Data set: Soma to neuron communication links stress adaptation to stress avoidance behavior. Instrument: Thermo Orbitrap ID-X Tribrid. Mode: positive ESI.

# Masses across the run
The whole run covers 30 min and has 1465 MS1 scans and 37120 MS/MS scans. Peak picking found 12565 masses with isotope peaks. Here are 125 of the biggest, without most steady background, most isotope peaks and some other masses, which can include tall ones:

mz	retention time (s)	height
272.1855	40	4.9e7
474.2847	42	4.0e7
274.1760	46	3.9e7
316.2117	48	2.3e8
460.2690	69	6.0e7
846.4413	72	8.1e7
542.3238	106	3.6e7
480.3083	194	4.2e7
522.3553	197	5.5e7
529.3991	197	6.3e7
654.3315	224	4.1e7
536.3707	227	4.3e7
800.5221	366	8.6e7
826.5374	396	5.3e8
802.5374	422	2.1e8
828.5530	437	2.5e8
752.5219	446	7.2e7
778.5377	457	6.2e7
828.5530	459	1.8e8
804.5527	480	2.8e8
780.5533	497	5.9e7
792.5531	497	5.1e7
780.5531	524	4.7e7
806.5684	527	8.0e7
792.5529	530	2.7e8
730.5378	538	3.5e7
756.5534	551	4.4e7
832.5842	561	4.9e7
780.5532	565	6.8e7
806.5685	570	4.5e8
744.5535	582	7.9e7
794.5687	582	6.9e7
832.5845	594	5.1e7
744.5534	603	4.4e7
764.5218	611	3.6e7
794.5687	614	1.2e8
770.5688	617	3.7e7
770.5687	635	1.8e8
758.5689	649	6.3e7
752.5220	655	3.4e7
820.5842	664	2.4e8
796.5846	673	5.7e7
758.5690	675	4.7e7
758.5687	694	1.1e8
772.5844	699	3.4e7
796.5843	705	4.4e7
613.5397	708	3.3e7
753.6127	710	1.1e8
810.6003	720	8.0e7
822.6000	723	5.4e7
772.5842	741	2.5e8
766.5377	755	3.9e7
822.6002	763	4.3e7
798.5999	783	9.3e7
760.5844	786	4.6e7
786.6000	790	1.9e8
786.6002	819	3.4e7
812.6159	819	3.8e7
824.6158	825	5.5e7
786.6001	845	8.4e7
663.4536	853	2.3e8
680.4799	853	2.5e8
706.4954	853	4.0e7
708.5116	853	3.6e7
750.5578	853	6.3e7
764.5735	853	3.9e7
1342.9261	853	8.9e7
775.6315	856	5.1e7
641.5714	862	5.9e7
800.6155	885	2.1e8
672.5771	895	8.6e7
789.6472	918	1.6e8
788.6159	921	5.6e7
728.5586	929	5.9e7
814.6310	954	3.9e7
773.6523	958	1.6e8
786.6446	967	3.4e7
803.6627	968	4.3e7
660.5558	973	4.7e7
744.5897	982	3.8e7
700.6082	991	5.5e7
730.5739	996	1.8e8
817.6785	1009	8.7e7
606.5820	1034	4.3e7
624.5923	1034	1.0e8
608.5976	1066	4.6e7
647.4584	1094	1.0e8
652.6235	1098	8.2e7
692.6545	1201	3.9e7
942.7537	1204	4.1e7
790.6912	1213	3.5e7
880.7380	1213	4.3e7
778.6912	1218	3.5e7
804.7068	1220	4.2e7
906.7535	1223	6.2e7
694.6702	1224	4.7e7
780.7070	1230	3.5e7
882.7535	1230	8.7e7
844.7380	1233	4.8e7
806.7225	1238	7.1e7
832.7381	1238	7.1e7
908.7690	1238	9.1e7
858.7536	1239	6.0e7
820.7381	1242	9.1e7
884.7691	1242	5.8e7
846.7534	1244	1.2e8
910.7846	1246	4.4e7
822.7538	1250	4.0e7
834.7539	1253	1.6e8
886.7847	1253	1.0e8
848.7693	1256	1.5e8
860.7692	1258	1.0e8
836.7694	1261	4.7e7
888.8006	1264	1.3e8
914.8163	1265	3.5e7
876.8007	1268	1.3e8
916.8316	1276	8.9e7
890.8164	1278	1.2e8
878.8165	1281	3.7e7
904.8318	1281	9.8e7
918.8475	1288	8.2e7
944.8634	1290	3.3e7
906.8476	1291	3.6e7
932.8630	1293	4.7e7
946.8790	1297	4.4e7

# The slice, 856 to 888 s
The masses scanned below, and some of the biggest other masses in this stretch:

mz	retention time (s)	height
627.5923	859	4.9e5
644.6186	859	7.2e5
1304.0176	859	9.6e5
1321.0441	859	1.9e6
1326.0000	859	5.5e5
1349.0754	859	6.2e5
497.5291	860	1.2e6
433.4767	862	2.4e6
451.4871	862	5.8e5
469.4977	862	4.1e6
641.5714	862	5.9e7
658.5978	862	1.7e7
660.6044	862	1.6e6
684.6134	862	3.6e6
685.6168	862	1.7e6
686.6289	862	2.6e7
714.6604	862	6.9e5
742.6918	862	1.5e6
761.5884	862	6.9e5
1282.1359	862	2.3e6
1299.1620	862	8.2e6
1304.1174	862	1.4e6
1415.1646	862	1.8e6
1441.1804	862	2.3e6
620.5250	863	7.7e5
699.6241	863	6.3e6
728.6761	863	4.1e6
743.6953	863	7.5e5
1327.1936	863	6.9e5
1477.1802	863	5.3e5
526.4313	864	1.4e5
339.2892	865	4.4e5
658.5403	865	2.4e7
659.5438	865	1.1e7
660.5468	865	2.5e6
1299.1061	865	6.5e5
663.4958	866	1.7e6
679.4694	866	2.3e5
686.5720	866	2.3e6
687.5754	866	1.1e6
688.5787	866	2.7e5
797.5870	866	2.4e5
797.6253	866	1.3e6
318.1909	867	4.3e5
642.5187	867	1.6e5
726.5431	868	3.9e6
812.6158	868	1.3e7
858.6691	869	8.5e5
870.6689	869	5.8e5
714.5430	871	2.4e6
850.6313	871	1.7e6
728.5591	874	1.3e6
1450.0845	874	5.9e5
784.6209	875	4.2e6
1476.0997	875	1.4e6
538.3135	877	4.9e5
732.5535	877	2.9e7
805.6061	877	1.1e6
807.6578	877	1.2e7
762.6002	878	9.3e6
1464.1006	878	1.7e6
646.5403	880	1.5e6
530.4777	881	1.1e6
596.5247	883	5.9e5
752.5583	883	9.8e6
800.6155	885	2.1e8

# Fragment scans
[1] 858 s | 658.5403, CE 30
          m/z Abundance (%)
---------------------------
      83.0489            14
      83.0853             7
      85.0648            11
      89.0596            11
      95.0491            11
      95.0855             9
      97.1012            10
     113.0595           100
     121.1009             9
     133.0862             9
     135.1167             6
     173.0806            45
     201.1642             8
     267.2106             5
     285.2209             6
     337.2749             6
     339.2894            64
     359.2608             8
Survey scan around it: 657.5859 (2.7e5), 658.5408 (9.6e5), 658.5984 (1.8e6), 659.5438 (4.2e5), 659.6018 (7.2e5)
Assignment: C41H72NO5+; most likely C41H68O5 as [M+NH4]+. No structure assigned. (p = 0.95).
Fragment ions: m/z 339.2894 C21H39O3+; m/z 285.2209 C20H29O+; m/z 267.2106 C20H27+; m/z 201.1642 C15H21+; m/z 173.0806 C8H13O4+; m/z 135.1167 C10H15+; m/z 121.1009 C9H13+; m/z 113.0595 C6H9O2+; m/z 97.1012 C7H13+; m/z 95.0855 C7H11+; m/z 95.0491 C6H7O+; m/z 85.0648 C5H9O+; m/z 83.0853 C6H11+; m/z 83.0489 C5H7O+

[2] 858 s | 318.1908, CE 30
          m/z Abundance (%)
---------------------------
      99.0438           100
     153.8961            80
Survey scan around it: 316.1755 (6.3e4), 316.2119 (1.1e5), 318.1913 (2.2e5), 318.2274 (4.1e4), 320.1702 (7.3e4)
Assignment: Composition C15H28NO6+; not identified further. This scan alone may not settle the call. (p = 0.95).
Fragment ions: m/z 99.0438 C5H7O2+

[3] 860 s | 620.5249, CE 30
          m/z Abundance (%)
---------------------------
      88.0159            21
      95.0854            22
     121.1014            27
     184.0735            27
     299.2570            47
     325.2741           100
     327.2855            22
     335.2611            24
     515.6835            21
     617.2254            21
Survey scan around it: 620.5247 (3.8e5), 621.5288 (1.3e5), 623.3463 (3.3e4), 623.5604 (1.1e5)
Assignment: Composition C38H70NO5+; not identified further.

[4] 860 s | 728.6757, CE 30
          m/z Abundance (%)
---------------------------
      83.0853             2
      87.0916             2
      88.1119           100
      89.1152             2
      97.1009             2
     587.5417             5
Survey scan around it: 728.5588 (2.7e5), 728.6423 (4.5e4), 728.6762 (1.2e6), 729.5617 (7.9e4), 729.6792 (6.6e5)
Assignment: Tentative formulas, best first: C44H90NO6+, score 0.78. By mass alone: 88.1119 C5H14N+.

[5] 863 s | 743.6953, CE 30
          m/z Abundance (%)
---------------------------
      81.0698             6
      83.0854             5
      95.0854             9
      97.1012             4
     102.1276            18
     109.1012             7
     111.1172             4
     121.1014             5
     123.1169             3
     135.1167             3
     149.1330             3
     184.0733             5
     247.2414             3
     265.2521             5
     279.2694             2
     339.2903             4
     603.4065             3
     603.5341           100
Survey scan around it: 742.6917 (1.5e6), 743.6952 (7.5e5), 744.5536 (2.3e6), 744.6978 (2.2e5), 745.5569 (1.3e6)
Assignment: By mass alone: 109.1012 C8H13+, 102.1276 C6H16N+, 95.0854 C7H11+, 81.0698 C6H9+.

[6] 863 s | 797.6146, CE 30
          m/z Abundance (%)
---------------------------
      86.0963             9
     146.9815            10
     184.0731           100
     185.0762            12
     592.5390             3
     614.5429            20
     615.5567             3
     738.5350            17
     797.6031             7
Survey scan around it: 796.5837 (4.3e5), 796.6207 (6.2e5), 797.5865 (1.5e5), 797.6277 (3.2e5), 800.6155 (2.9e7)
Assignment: Composition C43H87N2NaO7P+; not identified further. This scan alone may not settle the call. (p = 0.94).
Fragment ions: m/z 797.6031 C43H87N2NaO7P+ (precursor); m/z 146.9815 C2H5NaO4P+; m/z 86.0963 C5H12N+

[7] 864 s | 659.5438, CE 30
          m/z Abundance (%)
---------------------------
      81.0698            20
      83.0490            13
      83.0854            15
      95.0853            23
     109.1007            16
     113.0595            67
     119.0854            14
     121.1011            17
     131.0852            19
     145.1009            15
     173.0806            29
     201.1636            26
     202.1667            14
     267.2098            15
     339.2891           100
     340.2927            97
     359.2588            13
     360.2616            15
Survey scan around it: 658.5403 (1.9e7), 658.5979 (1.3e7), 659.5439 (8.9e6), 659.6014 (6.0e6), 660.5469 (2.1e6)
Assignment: Ion formula probably C41H72NO5+.

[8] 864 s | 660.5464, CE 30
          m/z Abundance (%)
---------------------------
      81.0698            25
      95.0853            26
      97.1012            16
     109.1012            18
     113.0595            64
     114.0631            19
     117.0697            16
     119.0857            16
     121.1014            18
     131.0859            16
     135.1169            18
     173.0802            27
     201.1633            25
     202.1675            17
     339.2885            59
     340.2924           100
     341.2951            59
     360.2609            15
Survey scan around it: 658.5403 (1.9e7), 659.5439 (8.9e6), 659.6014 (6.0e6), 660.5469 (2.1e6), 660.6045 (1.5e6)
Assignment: Ion formula probably C41H72NO5+. The selected precursor is its M+2 isotope peak. (p = 0.84)

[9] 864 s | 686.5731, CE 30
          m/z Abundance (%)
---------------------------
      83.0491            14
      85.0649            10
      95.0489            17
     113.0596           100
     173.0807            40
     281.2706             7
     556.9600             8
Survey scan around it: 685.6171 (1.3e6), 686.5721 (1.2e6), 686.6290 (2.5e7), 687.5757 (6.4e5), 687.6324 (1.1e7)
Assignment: Tentative formulas, best first: C43H76NO5+, score 0.34. By mass alone: 173.0807 C8H13O4+, 113.0596 C6H9O2+, 95.0489 C6H7O+, 85.0649 C5H9O+, 83.0491 C5H7O+. The spectrum may be mixed.

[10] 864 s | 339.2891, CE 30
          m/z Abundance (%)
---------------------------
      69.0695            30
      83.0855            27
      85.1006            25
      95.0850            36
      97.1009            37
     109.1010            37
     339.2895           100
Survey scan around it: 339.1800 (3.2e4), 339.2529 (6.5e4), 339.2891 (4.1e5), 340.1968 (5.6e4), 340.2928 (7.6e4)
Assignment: Composition C21H39O3+; not identified further. (p = 1.00).
Fragment ions: m/z 339.2895 C21H39O3+ (precursor); m/z 109.1010 C8H13+; m/z 97.1009 C7H13+; m/z 95.0850 C7H11+; m/z 85.1006 C6H13+; m/z 83.0855 C6H11+; m/z 69.0695 C5H9+

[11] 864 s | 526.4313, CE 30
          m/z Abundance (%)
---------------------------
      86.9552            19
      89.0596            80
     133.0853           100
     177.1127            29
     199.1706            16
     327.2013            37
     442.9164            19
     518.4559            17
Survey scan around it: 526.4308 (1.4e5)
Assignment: C27H60NO8+; most likely C27H56O8 as [M+NH4]+. No structure assigned. (p = 0.95). Likely class: Organooxygen compounds.
Chance of each structure for C27H56O8 [M+NH4]+: 0.19 CCCCCCCCCCCCCOCCOCCOCCOCCOCCOCCOCCO; 0.10 CCCCCCCCCCCC(C)OCCOCCOCCOCCOCCOCCOCCO (in silico); 0.71 other
Fragment ions: m/z 327.2013 C14H31O8+

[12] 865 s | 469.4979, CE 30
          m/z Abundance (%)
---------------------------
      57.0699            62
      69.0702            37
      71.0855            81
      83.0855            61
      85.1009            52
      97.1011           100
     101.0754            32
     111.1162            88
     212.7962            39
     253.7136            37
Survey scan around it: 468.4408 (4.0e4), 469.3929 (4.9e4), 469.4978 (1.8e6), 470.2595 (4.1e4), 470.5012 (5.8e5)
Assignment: Ion formula probably C31H65O2+. (p = 0.85).
Fragment ions: m/z 111.1162 C8H15+; m/z 97.1011 C7H13+; m/z 85.1009 C6H13+; m/z 83.0855 C6H11+; m/z 71.0855 C5H11+; m/z 69.0702 C5H9+; m/z 57.0699 C4H9+

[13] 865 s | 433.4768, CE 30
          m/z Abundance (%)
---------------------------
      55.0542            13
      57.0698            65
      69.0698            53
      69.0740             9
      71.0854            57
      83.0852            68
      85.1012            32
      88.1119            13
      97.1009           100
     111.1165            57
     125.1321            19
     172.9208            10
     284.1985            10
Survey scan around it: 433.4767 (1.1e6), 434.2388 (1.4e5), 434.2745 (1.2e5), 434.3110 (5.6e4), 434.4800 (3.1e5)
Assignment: Level 4: C31H61+.
Fragment ions: m/z 125.1321 C9H17+; m/z 111.1165 C8H15+; m/z 97.1009 C7H13+; m/z 85.1012 C6H13+; m/z 83.0852 C6H11+; m/z 71.0854 C5H11+; m/z 69.0698 C5H9+; m/z 57.0698 C4H9+; m/z 55.0542 C4H7+

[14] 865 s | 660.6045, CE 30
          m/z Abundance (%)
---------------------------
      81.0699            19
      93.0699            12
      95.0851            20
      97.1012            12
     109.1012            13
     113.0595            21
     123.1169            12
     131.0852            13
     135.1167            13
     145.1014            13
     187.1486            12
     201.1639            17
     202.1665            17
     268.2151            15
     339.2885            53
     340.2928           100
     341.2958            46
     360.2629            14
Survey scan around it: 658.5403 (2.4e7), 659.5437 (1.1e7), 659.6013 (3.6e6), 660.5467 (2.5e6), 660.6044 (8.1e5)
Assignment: By mass alone: 135.1167 C10H15+, 131.0852 C10H11+, 123.1169 C9H15+, 113.0595 C6H9O2+, 109.1012 C8H13+, 97.1012 C7H13+, 95.0851 C7H11+, 93.0699 C7H9+, 81.0699 C6H9+. The spectrum may be mixed.

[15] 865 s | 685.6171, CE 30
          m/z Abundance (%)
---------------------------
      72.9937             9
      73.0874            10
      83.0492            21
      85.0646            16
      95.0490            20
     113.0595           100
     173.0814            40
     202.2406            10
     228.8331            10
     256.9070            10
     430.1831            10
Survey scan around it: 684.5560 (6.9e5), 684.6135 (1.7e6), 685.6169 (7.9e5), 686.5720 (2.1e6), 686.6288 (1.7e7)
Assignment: Ion formula probably C41H82NO6+. The selected precursor is its M+1 isotope peak. (p = 0.78)

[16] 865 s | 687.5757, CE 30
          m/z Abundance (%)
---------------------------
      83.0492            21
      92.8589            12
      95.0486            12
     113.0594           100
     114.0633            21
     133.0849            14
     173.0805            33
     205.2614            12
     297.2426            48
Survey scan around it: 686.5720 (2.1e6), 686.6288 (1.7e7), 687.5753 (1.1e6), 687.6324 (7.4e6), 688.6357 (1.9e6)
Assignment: Tentative formulas, best first: C40H79O8+, score 0.65. If right, neutral C40H78O8, [M+H]+. If C40H79O8+: peaks explained: 297.2426 C18H33O3+, 173.0805 C8H13O4+, 113.0594 C6H9O2+, 95.0486 C6H7O+, 83.0492 C5H7O+. The spectrum may be mixed.

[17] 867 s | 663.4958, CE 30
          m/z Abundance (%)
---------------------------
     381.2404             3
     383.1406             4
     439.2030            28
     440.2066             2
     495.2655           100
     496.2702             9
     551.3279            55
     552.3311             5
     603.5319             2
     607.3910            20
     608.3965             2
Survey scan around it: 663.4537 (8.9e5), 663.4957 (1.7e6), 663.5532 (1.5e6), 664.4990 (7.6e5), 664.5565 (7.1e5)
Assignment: Elutes with scan 1, and together they fit one molecule, C41H68O5, as [M+NH4]+ there and [M+Na]+ here. So this ion is probably C41H68NaO5+.

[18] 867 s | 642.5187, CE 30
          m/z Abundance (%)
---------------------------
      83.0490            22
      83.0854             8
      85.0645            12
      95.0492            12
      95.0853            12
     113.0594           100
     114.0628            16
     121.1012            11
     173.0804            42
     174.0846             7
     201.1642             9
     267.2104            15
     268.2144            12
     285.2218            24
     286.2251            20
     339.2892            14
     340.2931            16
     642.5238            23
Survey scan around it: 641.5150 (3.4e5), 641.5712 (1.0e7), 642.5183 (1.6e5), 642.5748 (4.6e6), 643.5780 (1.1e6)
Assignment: Ion formula probably C41H69O5+. The spectrum may be mixed.

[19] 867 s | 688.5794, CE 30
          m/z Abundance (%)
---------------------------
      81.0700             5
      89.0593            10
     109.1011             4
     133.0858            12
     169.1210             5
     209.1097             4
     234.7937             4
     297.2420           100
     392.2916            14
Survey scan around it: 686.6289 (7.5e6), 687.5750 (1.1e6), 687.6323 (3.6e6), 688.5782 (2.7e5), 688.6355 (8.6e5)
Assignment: By mass alone: 133.0858 C6H13O3+, 89.0593 C4H9O2+. The spectrum may be mixed.

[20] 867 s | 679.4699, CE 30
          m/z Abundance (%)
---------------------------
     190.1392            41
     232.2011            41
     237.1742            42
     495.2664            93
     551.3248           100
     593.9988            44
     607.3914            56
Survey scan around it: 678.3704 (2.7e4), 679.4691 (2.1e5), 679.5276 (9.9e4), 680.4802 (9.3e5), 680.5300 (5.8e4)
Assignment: Appears at about the same time as scan 1, and together they fit one molecule, C41H68O5, as [M+NH4]+ there and [M+K]+ here. So this ion is probably C41H68KO5+.

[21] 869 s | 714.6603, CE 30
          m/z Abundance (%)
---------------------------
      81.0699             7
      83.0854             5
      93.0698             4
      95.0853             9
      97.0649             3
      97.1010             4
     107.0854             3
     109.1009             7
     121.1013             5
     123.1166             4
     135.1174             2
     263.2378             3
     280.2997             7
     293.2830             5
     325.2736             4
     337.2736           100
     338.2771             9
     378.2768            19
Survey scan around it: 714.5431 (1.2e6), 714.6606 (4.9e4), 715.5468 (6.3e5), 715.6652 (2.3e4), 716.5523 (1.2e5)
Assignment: Ion formula probably C43H88NO6+. This ion alone may not settle the call. (p = 0.57) The spectrum may be mixed.
Fragment ions: m/z 337.2736 C21H37O3+; m/z 293.2830 C20H37O+; m/z 280.2997 C19H38N+; m/z 123.1166 C9H15+; m/z 121.1013 C9H13+; m/z 109.1009 C8H13+; m/z 97.1010 C7H13+; m/z 95.0853 C7H11+; m/z 83.0854 C6H11+; m/z 81.0699 C6H9+

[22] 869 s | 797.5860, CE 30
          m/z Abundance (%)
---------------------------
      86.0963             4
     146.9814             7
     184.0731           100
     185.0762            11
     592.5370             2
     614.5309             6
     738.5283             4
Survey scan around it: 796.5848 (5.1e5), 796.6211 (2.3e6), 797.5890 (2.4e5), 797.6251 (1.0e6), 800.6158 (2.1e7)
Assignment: Ion formula probably C45H83NO8P+. The spectrum may be mixed.

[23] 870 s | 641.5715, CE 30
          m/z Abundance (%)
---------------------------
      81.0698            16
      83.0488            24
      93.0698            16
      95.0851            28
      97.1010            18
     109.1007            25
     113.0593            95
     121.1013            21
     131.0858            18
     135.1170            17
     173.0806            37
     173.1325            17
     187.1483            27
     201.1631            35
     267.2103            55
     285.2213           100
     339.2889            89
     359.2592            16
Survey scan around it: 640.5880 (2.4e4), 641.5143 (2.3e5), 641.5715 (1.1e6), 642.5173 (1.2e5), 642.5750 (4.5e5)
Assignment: Ion formula probably C39H77O6+. This ion alone may not settle the call. (p = 0.74).
Fragment ions: m/z 339.2889 C21H39O3+; m/z 285.2213 C20H29O+; m/z 267.2103 C20H27+; m/z 201.1631 C15H21+; m/z 187.1483 C14H19+; m/z 173.1325 C13H17+; m/z 173.0806 C8H13O4+; m/z 135.1170 C10H15+; m/z 131.0858 C10H11+; m/z 121.1013 C9H13+; m/z 113.0593 C6H9O2+; m/z 109.1007 C8H13+; m/z 97.1010 C7H13+; m/z 95.0851 C7H11+; m/z 93.0698 C7H9+; m/z 83.0488 C5H7O+; m/z 81.0698 C6H9+

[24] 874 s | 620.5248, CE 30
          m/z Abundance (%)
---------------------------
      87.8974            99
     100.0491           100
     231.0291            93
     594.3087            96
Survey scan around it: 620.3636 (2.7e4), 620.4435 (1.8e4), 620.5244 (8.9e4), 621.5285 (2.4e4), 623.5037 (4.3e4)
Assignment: Composition C38H70NO5+; not identified further. This scan alone may not settle the call. Much of the strong signal is not assigned to this ion.

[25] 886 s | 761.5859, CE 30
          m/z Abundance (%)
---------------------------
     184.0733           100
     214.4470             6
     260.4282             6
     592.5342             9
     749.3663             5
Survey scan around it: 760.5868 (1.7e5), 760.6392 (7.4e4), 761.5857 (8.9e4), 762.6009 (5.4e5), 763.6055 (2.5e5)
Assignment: Tentatively PE-NMe2(20:1(11Z)/15:0), CCCCCCCCC=CCCCCCCCCCC(=O)OCC(COP(=O)(O)OCCN(C)C)OC(=O)CCCCCCCCCCCCCC or a related isomer (C42H82NO8P, [M+H]+). The selected precursor is its M+1 isotope peak. (p = 0.51)

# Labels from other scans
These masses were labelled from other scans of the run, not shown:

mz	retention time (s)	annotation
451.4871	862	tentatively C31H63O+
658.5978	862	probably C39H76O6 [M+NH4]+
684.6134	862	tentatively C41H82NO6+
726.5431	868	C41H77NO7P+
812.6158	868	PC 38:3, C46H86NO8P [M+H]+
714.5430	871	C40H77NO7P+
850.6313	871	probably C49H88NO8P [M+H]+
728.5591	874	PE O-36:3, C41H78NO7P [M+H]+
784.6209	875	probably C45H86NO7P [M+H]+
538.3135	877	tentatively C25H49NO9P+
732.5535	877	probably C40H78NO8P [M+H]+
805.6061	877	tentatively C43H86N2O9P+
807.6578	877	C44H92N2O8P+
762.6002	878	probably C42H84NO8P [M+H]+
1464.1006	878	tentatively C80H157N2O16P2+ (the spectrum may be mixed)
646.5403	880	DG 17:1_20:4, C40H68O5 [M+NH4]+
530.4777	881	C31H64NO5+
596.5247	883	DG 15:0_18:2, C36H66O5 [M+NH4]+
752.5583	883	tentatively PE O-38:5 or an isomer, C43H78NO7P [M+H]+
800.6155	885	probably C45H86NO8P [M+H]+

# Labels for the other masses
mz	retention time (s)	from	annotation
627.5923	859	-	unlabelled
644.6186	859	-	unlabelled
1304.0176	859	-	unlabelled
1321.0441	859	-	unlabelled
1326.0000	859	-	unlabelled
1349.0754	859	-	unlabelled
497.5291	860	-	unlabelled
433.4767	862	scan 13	C31H61+
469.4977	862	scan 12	tentatively C31H65O2+
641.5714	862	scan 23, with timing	probably [M+H]+ of the molecule that gives 658.5978 (C39H76O6)
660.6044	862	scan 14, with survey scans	probably an isotope peak of 658.5978
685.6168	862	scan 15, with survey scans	probably an isotope peak of 684.6134
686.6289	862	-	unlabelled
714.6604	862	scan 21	tentatively C43H88NO6+ (the spectrum may be mixed)
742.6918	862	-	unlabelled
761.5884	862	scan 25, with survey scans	probably an isotope peak of 760.5850
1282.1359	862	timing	probably [2M+H]+ of the molecule that gives 658.5978 (C39H76O6)
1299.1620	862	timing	probably [2M+NH4]+ of the molecule that gives 658.5978 (C39H76O6)
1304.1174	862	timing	probably [2M+Na]+ of the molecule that gives 658.5978 (C39H76O6)
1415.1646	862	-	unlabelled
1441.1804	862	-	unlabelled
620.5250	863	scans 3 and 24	probably C38H70NO5+
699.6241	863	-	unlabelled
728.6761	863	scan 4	unlabelled
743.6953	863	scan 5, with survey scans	probably an isotope peak of 742.6918
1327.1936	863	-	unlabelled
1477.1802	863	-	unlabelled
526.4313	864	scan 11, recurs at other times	probably C27H56O8 [M+NH4]+ (perhaps background, or a peak's tail)
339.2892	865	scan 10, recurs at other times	C21H39O3+ (perhaps background, or a peak's tail)
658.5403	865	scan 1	probably C41H68O5 [M+NH4]+
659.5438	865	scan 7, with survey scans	probably an isotope peak of 658.5403
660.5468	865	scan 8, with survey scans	probably an isotope peak of 658.5403
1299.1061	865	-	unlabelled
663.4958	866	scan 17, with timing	probably [M+Na]+ of the molecule that gives 658.5403 (C41H68O5)
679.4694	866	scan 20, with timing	probably [M+K]+ of the molecule that gives 658.5403 (C41H68O5)
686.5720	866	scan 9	unlabelled
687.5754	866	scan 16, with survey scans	probably an isotope peak of 686.5720
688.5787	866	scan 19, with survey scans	probably an isotope peak of 686.5720
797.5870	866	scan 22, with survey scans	probably an isotope peak of 796.5844
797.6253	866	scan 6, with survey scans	probably an isotope peak of 796.6211, and not the ion that its scan alone suggests
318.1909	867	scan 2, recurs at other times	probably C15H28NO6+ (perhaps background, or a peak's tail)
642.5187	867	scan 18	perhaps an isotope peak of C41H69O5+
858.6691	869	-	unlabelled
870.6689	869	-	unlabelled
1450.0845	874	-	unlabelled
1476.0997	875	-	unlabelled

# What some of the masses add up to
- At 862 s, 5 masses probably come from one molecule, C39H76O6: 658.5978 [M+NH4]+, 641.5714 [M+H]+, 1282.1359 [2M+H]+, 1304.1174 [2M+Na]+ and 1299.1620 [2M+NH4]+.
- At 865 s, 3 masses probably come from one molecule, C41H68O5: 658.5403 [M+NH4]+, 663.4958 [M+Na]+ and 679.4694 [M+K]+.